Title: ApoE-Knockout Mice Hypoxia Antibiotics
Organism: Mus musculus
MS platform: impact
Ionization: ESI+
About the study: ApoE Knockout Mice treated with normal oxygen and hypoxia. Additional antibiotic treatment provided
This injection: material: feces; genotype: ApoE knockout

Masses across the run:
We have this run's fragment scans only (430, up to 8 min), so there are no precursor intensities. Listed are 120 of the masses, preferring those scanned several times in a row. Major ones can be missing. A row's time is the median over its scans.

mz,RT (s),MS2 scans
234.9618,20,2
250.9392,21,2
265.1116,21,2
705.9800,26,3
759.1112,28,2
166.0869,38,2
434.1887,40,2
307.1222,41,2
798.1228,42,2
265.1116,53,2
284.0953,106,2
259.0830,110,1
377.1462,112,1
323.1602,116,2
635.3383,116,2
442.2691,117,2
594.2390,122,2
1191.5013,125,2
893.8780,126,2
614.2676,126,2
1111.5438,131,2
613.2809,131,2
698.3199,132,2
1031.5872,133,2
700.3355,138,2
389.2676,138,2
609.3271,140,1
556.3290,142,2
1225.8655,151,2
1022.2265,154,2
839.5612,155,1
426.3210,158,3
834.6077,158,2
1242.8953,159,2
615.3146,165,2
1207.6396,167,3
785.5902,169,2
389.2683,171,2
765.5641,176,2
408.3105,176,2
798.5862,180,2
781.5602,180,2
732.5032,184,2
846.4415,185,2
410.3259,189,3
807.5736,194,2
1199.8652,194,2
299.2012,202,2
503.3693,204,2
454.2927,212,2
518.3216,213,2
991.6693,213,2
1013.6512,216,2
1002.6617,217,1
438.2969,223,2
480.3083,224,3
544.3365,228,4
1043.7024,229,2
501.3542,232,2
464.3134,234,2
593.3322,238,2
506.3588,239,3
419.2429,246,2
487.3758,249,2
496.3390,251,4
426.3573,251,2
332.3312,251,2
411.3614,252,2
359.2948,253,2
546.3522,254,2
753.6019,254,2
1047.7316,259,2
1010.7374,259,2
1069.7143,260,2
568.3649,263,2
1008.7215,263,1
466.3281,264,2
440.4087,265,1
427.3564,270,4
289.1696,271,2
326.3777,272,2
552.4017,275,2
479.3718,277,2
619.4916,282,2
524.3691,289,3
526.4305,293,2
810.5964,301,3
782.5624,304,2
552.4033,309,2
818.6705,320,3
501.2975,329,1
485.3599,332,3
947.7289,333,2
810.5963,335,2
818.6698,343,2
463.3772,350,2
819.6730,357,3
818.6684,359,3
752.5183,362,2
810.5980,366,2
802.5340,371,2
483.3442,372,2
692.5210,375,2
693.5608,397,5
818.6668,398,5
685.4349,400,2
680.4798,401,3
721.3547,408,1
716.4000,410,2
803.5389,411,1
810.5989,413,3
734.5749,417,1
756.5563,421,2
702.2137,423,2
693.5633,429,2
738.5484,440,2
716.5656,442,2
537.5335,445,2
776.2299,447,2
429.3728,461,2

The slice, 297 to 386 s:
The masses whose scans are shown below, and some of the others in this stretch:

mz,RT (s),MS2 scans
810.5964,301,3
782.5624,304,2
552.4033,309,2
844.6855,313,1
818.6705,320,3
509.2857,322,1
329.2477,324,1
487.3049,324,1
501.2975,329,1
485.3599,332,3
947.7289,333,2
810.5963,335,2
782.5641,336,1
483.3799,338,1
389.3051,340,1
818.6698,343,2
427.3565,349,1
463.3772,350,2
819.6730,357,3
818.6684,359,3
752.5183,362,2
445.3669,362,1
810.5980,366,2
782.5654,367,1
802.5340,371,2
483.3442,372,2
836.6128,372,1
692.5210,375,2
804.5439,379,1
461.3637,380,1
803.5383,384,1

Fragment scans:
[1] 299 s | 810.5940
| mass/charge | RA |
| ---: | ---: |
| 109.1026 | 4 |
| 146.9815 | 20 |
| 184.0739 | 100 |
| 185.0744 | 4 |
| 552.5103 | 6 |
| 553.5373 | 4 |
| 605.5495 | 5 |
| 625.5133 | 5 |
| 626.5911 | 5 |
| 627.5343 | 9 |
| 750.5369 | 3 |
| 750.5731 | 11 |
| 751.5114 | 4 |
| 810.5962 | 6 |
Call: Probably PC 38:4, C46H84NO8P, as [M+H]+.
Annotated peaks:
m/z 184.0739 C5H15NO4P+
m/z 605.5495 C39H73O4+
m/z 625.5133 C34H74O7P+
m/z 627.5343 C41H71O4+
m/z 810.5962 C46H85NO8P+ (precursor)

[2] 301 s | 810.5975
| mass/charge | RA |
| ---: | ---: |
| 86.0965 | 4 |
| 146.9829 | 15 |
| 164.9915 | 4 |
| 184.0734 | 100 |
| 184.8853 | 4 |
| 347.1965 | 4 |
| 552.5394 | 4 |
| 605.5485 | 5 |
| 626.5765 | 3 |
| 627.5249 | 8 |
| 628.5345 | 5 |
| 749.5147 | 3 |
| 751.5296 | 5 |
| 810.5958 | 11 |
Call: Probably PC 38:4, C46H84NO8P, as [M+H]+.
Annotated peaks:
m/z 184.0734 C5H15NO4P+
m/z 605.5485 C39H73O4+
m/z 751.5296 C43H76O8P+ (C3H9N lost)
m/z 810.5958 C46H85NO8P+ (precursor)

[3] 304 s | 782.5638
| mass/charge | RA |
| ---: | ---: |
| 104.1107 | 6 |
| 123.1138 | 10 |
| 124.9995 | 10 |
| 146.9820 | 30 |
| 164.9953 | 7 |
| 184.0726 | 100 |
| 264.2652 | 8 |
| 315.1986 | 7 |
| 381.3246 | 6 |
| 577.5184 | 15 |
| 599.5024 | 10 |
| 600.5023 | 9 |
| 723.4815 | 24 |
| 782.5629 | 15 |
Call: Ion formula probably C44H81NO8P+. Likely class: Glycerophospholipids.
Annotated peaks:
m/z 124.9995 C2H6O4P+
m/z 164.9953 C4H6O5P+
m/z 184.0726 C5H15NO4P+
m/z 577.5184 C37H69O4+
m/z 599.5024 C39H67O4+
m/z 600.5023 C38H66NO4+
m/z 782.5629 C44H81NO8P+ (precursor)

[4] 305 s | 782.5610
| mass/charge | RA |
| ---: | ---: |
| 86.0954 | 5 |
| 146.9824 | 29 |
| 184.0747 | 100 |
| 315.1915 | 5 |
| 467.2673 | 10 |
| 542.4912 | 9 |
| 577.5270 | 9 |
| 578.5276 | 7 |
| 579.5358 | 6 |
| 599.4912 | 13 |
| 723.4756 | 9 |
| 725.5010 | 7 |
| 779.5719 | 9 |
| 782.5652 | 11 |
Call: Ion formula probably C42H82NNaO8P+. Likely class: Glycerophospholipids. A better scan would help confirm this.
Annotated peaks:
m/z 86.0954 C5H12N+
m/z 146.9824 C2H5NaO4P+
m/z 782.5652 C42H82NNaO8P+ (precursor)

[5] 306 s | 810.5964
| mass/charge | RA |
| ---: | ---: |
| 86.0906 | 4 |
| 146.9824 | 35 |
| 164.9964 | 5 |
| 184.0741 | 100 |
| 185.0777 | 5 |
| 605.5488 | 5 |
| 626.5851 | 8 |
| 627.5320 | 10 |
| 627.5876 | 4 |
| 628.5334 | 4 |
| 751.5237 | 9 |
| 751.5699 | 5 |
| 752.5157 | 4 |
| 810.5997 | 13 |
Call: Probably PC 38:4, C46H84NO8P, as [M+H]+.
Annotated peaks:
m/z 184.0741 C5H15NO4P+
m/z 605.5488 C39H73O4+
m/z 626.5851 C42H76NO2+
m/z 751.5237 C43H76O8P+ (C3H9N lost)
m/z 751.5699 C44H80O7P+ (C2H5NO lost)
m/z 810.5997 C46H85NO8P+ (precursor)

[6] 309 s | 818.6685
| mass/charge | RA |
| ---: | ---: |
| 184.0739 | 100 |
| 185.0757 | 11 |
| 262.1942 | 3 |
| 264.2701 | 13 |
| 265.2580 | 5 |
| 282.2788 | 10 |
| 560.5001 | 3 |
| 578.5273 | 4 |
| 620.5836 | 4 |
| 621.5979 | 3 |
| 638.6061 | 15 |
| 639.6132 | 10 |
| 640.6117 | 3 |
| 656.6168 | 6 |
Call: Mass differences fit C6H12O6 to 638.6061. No confident formula. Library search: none. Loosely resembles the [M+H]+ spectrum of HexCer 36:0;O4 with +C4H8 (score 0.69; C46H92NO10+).

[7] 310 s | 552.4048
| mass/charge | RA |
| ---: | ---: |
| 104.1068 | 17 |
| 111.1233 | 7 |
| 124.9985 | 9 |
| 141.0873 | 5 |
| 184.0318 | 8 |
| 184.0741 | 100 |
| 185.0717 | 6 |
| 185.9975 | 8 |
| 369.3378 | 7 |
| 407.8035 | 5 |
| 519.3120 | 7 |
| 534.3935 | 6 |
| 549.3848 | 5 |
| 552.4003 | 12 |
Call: lysophosphatidylcholine; LPC 20:0; C28H58NO7P; [M+H]+. The spectrum gives chain length, not branching or attachment site.
Annotated peaks:
m/z 104.1068 C5H14NO+
m/z 184.0741 C5H15NO4P+
m/z 369.3378 C23H45O3+
m/z 534.3935 C28H57NO6P+ (H2O lost)
m/z 552.4003 C28H59NO7P+ (precursor)

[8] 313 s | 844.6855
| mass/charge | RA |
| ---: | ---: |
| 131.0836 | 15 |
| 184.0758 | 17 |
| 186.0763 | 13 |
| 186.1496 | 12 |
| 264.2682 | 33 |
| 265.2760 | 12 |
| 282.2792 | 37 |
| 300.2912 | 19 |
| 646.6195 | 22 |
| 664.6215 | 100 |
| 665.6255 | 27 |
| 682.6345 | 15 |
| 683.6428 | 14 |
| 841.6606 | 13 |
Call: C48H94NO10+; most likely C48H93NO10 as [M+H]+. No structure assigned.
Annotated peaks:
m/z 184.0758 C12H10NO+
m/z 186.0763 C8H12NO4+
m/z 186.1496 C10H20NO2+
m/z 264.2682 C18H34N+
m/z 282.2792 C18H36NO+
m/z 300.2912 C18H38NO2+
m/z 664.6215 C42H82NO4+
m/z 682.6345 C42H84NO5+

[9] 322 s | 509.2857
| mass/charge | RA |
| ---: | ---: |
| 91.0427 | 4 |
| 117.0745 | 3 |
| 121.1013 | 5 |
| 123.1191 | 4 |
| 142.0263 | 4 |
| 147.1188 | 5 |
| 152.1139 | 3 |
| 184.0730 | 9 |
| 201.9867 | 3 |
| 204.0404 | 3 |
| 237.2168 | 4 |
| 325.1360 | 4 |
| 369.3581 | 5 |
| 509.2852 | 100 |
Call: Low-mass fragments fit 121.1013 C9H13+. No confident formula. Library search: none.

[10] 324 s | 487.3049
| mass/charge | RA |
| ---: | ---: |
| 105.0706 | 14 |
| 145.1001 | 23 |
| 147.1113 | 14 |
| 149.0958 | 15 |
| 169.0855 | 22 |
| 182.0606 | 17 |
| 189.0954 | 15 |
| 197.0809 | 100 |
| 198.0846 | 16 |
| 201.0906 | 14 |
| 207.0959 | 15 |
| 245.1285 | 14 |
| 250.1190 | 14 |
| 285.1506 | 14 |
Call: The ion is C29H43O6+. A better scan would help confirm this.
Annotated peaks:
m/z 105.0706 C8H9+
m/z 145.1001 C11H13+
m/z 149.0958 C10H13O+
m/z 169.0855 C9H13O3+
m/z 197.0809 C10H13O4+
m/z 201.0906 C13H13O2+
m/z 285.1506 C18H21O3+

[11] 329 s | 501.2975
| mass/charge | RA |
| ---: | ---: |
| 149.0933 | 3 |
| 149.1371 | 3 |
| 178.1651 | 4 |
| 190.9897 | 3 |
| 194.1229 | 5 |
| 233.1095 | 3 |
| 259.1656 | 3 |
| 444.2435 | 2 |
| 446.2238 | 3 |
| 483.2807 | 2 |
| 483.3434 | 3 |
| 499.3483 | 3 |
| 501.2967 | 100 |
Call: Ion formula probably C31H42NaO4+. This ion alone may not settle the call.

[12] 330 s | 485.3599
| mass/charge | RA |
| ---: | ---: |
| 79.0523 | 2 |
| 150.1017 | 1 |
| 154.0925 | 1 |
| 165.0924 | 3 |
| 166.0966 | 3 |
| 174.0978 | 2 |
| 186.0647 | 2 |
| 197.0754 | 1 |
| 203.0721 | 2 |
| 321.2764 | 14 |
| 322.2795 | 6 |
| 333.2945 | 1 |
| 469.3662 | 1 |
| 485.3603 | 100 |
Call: Ion formula probably C29H50NaO4+. This ion alone may not settle the call.
Annotated peaks:
m/z 165.0924 C10H13O2+
m/z 485.3603 C29H50NaO4+ (precursor)

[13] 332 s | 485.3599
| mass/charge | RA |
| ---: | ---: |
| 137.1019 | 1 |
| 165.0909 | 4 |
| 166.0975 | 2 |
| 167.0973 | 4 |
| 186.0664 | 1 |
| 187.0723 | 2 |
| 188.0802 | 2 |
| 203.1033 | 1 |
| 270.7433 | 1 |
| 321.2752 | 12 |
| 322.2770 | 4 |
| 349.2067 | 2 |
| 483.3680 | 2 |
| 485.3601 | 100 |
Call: Ion formula probably C29H50NaO4+. This ion alone may not settle the call.
Annotated peaks:
m/z 165.0909 C10H13O2+
m/z 187.0723 C10H12NaO2+
m/z 203.1033 C11H16NaO2+
m/z 321.2752 C19H38NaO2+
m/z 485.3601 C29H50NaO4+ (precursor)

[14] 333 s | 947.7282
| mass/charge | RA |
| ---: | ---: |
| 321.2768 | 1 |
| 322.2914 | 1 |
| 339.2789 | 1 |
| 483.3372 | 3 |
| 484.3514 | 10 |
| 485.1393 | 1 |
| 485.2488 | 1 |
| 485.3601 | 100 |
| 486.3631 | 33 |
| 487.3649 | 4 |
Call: Ion formula probably C58H100NaO8+. This ion alone may not settle the call.

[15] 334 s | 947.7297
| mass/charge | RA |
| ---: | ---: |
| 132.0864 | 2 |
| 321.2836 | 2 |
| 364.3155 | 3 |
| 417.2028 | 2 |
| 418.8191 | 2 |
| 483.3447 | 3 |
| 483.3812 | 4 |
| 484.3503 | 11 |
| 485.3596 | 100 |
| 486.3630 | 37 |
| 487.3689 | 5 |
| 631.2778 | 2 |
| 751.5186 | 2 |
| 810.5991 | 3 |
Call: Ion formula probably C58H100NaO8+. This ion alone may not settle the call.

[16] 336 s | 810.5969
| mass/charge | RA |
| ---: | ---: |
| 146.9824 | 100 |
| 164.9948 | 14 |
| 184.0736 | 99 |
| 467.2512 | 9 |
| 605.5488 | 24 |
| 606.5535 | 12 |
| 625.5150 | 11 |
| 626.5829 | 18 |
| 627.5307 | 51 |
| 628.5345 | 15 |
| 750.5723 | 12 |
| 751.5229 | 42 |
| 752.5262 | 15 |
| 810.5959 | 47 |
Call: The ion is C46H85NO8P+. Likely class: Glycerophospholipids. A better scan would help confirm this.
Annotated peaks:
m/z 164.9948 C4H6O5P+
m/z 184.0736 C5H15NO4P+
m/z 605.5488 C39H73O4+
m/z 751.5229 C43H76O8P+ (C3H9N lost)
m/z 810.5959 C46H85NO8P+ (precursor)

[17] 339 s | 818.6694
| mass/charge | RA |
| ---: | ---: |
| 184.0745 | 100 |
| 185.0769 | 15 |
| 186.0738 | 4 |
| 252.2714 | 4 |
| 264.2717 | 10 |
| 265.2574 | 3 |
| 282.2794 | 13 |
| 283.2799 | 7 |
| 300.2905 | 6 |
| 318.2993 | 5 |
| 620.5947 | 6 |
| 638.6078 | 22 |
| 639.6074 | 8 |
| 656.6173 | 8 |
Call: Best formula C46H91NO10 as [M+H]+; not identified further.
Annotated peaks:
m/z 282.2794 C18H36NO+
m/z 300.2905 C18H38NO2+
m/z 318.2993 C18H40NO3+
m/z 620.5947 C40H78NO3+
m/z 638.6078 C40H80NO4+
m/z 639.6074 C44H79O2+
m/z 656.6173 C40H82NO5+

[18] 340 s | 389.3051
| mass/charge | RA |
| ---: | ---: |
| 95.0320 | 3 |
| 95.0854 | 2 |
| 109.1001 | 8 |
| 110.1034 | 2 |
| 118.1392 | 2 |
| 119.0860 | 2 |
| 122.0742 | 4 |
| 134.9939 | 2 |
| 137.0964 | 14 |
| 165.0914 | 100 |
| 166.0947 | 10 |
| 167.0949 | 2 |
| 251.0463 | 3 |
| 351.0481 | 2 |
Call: C25H41O3+; most likely C25H40O3 as [M+H]+. No structure assigned.
Annotated peaks:
m/z 109.1001 C8H13+
m/z 137.0964 C9H13O+
m/z 165.0914 C10H13O2+
Ranked candidates for C25H40O3 [M+H]+:
CC(=O)C(C)CCCC(C)CCCC1(C)CCc2c(C)c(O)c(C)c(C)c2O1: 44%
CCCCCCCCCCC1(C)CCc2c(C)c(OC(C)=O)c(C)c(C)c2O1: 4%
none of these: 52%

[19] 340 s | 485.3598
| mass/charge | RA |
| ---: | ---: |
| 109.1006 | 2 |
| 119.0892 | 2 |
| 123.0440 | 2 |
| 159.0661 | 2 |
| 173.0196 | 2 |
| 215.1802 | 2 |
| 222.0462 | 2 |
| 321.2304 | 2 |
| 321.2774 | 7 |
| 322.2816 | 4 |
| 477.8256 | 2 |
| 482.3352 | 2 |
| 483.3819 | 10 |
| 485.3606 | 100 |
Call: Ion formula probably C29H50NaO4+. This ion alone may not settle the call.

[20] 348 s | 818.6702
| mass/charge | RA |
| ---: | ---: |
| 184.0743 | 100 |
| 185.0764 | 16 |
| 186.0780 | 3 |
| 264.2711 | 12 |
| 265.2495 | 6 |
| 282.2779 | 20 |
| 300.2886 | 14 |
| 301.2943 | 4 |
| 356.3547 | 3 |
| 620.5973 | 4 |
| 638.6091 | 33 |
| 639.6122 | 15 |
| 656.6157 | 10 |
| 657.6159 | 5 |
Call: Level 3: related to HexCer 36:0;O4, with +C4H8 (+56.0626 Da). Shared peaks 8, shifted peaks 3. So [M+H]+ of C46H91NO10. The formula is firmer than the structure.
Annotated peaks:
m/z 282.2779 C18H36NO+
m/z 300.2886 C18H38NO2+
m/z 620.5973 C40H78NO3+
m/z 638.6091 C40H80NO4+
m/z 656.6157 C40H82NO5+

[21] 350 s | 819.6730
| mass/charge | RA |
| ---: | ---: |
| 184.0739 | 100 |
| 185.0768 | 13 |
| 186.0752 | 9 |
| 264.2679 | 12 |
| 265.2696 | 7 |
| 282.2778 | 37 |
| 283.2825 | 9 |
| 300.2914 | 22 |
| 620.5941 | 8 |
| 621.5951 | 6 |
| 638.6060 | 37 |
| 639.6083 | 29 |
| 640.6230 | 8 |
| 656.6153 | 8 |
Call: Mass differences fit C6H12O6 to 639.6083. No confident formula. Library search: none.

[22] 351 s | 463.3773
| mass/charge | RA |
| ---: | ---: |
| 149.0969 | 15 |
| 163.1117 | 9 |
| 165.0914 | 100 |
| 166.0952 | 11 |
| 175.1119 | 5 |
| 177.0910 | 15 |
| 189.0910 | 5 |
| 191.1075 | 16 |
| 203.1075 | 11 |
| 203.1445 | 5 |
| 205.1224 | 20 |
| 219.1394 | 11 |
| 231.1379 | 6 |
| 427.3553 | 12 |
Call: C29H51O4+; most likely C29H50O4 as [M+H]+. No structure assigned. Likely class: Prenol lipids.
Annotated peaks:
m/z 149.0969 C10H13O+
m/z 163.1117 C11H15O+
m/z 165.0914 C10H13O2+
m/z 175.1119 C12H15O+
m/z 177.0910 C11H13O2+
m/z 189.0910 C12H13O2+
m/z 191.1075 C12H15O2+
m/z 203.1075 C13H15O2+
m/z 203.1445 C14H19O+
m/z 205.1224 C13H17O2+
m/z 219.1394 C14H19O2+
m/z 231.1379 C15H19O2+
m/z 427.3553 C29H47O2+ (2 H2O lost)
Ranked candidates for C29H50O4 [M+H]+:
Cc1c(C)c2c(c(C)c1O)CCC(C)(CCCC(C)CCCC(C)(O)CCCC(C)(C)O)O2: 22%
Cc1c(C)c2c(c(C)c1O)CCC(C)(CCCC(C)CC(O)CC(C)CCCC(C)(C)O)O2: 5%
CC1=C(C)C(=O)C(CCC(C)(O)CCCC(C)CCCC(C)CCCC(C)CO)=C(C)C1=O: 4%
none of these: 69%

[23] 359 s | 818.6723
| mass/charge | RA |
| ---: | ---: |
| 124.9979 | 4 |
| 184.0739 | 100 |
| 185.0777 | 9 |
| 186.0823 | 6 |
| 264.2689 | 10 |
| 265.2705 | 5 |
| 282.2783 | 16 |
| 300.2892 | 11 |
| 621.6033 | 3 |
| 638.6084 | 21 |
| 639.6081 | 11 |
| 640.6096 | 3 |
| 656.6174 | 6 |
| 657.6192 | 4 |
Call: Mass differences fit C6H12O6 to 638.6084. No confident formula. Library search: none. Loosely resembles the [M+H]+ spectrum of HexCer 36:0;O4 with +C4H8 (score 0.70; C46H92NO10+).

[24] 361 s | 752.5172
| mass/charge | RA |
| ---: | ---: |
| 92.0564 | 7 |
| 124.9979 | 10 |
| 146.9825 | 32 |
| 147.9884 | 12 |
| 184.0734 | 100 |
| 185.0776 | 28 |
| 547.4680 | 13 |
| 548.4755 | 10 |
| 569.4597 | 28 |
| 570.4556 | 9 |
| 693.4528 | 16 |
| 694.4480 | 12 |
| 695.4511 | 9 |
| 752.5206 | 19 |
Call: Ion formula probably C42H75NO8P+.
Annotated peaks:
m/z 184.0734 C5H15NO4P+
m/z 693.4528 C39H66O8P+ (C3H9N lost)
m/z 694.4480 C38H65NO8P+ (C4H10 lost)
m/z 752.5206 C42H75NO8P+ (precursor)

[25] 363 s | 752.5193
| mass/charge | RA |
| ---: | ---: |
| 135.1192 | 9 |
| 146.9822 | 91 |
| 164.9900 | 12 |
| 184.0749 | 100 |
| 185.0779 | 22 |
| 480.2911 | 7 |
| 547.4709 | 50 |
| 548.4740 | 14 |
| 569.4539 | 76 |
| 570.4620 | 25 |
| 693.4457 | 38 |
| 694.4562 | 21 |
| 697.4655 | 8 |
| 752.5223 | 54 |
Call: Ion formula probably C42H75NO8P+.
Annotated peaks:
m/z 480.2911 C26H43NO5P+
m/z 547.4709 C35H63O4+
m/z 570.4620 C33H65NO4P+
m/z 693.4457 C39H66O8P+ (C3H9N lost)
m/z 752.5223 C42H75NO8P+ (precursor)

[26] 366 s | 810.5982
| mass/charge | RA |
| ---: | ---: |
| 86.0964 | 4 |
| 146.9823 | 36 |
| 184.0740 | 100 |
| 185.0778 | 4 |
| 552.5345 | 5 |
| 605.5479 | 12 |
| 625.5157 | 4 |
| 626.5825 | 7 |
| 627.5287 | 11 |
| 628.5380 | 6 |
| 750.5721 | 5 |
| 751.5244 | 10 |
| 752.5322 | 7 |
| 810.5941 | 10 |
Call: The ion is C44H86NNaO8P+. Likely class: Glycerophospholipids.
Annotated peaks:
m/z 146.9823 C2H5NaO4P+
m/z 552.5345 C35H70NO3+
m/z 750.5721 C42H82NNaO6P+ (C2H4O2 lost)
m/z 751.5244 C41H77NaO8P+ (C3H9N lost)
m/z 810.5941 C44H86NNaO8P+ (precursor)

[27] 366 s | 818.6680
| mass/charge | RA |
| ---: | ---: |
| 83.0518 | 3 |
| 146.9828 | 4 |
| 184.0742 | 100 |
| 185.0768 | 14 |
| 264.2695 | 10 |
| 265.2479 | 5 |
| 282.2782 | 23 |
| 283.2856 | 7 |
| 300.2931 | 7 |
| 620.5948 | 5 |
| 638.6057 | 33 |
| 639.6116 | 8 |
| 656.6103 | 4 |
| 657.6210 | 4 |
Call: Formula C46H91NO10 ([M+H]+), rings plus double bonds: 2. No structure assigned.
Annotated peaks:
m/z 264.2695 C18H34N+
m/z 282.2782 C18H36NO+
m/z 620.5948 C40H78NO3+
m/z 638.6057 C40H80NO4+

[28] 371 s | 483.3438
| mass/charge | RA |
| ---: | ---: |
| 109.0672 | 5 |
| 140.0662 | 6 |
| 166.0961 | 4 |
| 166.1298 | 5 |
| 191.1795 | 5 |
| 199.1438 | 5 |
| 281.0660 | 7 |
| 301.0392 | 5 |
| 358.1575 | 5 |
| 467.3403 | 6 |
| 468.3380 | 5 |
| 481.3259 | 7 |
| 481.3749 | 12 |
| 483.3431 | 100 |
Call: Ion formula probably C29H48NaO4+. This ion alone may not settle the call.

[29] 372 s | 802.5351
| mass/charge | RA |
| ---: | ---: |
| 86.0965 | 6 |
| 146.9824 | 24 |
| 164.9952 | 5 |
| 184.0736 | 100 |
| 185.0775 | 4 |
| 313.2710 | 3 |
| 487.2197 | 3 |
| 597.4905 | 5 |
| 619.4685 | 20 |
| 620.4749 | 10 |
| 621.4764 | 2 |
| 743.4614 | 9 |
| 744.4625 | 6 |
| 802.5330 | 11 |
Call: The ion is C44H78NNaO8P+. Likely class: Glycerophospholipids.
Annotated peaks:
m/z 86.0965 C5H12N+
m/z 146.9824 C2H5NaO4P+
m/z 620.4749 C35H68NNaO4P+
m/z 743.4614 C41H69NaO8P+ (C3H9N lost)
m/z 744.4625 C40H68NNaO8P+ (C4H10 lost)
m/z 802.5330 C44H78NNaO8P+ (precursor)

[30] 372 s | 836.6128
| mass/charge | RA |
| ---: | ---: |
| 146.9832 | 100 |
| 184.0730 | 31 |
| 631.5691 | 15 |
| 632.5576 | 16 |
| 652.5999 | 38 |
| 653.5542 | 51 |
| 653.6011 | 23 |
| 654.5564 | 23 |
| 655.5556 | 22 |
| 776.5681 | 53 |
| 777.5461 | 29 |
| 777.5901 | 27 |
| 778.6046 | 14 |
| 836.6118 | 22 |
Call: C46H88NNaO8P+; most likely C46H88NO8P as [M+Na]+. No structure assigned. Likely class: Glycerophospholipids.
Annotated peaks:
m/z 653.5542 C43H73O4+
m/z 777.5461 C43H79NaO8P+ (C3H9N lost)
m/z 778.6046 C44H86NNaO6P+ (C2H2O2 lost)
m/z 836.6118 C46H88NNaO8P+ (precursor)

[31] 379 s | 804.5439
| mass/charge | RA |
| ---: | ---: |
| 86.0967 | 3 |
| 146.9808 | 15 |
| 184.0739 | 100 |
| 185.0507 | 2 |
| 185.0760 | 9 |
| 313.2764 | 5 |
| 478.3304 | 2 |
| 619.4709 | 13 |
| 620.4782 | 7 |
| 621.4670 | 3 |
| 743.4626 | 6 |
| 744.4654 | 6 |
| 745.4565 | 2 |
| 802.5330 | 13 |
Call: Ion formula probably C44H80NNaO8P+. This spectrum alone may not be enough to confirm it.
Annotated peaks:
m/z 146.9808 C2H5NaO4P+

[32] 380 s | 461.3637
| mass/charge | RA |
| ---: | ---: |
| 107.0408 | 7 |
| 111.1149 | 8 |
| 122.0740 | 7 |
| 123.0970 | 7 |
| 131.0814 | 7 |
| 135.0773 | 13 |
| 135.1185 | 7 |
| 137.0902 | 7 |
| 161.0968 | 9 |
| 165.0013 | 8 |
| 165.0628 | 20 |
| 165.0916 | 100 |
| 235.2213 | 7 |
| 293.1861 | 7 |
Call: Ion formula probably C29H49O4+. Likely class: Prenol lipids.
Annotated peaks:
m/z 161.0968 C11H13O+
m/z 165.0916 C10H13O2+

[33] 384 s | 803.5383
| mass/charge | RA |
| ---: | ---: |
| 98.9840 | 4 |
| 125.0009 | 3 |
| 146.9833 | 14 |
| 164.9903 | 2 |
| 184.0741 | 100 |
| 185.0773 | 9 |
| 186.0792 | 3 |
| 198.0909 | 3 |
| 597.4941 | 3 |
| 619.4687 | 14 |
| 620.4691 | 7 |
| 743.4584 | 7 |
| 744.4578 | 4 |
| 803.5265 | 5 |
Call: Probably PC 38:8, C46H76NO8P, as [M+H]+. The selected precursor is its M+1 isotope peak.

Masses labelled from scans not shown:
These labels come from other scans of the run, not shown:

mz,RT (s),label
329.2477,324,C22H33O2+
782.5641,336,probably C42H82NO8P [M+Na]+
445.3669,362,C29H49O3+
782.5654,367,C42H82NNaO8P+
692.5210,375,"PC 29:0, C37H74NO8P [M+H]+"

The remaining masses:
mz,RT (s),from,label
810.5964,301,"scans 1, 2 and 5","likely PC 38:4, C46H84NO8P [M+H]+"
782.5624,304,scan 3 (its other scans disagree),tentatively C44H81NO8P+
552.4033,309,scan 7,"LPC 20:0, C28H58NO7P [M+H]+"
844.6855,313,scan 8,probably C48H93NO10 [M+H]+
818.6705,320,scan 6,unlabelled
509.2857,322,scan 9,unlabelled
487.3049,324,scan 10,probably C29H43O6+
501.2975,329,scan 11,tentatively C31H42NaO4+
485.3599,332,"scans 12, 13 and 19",tentatively C29H50NaO4+
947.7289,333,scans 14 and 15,tentatively C58H100NaO8+
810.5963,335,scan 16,probably C46H85NO8P+
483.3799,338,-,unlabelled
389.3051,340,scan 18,probably C25H40O3 [M+H]+
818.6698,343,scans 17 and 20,probably C46H91NO10 [M+H]+
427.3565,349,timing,probably [M+H-2H2O]+ of the molecule that gives 463.3772 (C29H50O4)
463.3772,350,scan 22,probably C29H50O4 [M+H]+
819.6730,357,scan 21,unlabelled
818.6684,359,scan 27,probably C46H91NO10 [M+H]+
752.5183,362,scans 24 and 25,tentatively C42H75NO8P+
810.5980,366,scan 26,C44H86NNaO8P+
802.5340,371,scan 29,C44H78NNaO8P+
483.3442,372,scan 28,tentatively C29H48NaO4+
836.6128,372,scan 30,probably C46H88NO8P [M+Na]+
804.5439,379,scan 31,tentatively C44H80NNaO8P+
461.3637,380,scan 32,tentatively C29H49O4+
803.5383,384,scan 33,perhaps an isotope peak of C46H77NO8P+

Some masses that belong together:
- At 350 s, 2 masses probably come from one molecule, C29H50O4: 463.3772 [M+H]+ and 427.3565 [M+H-2H2O]+.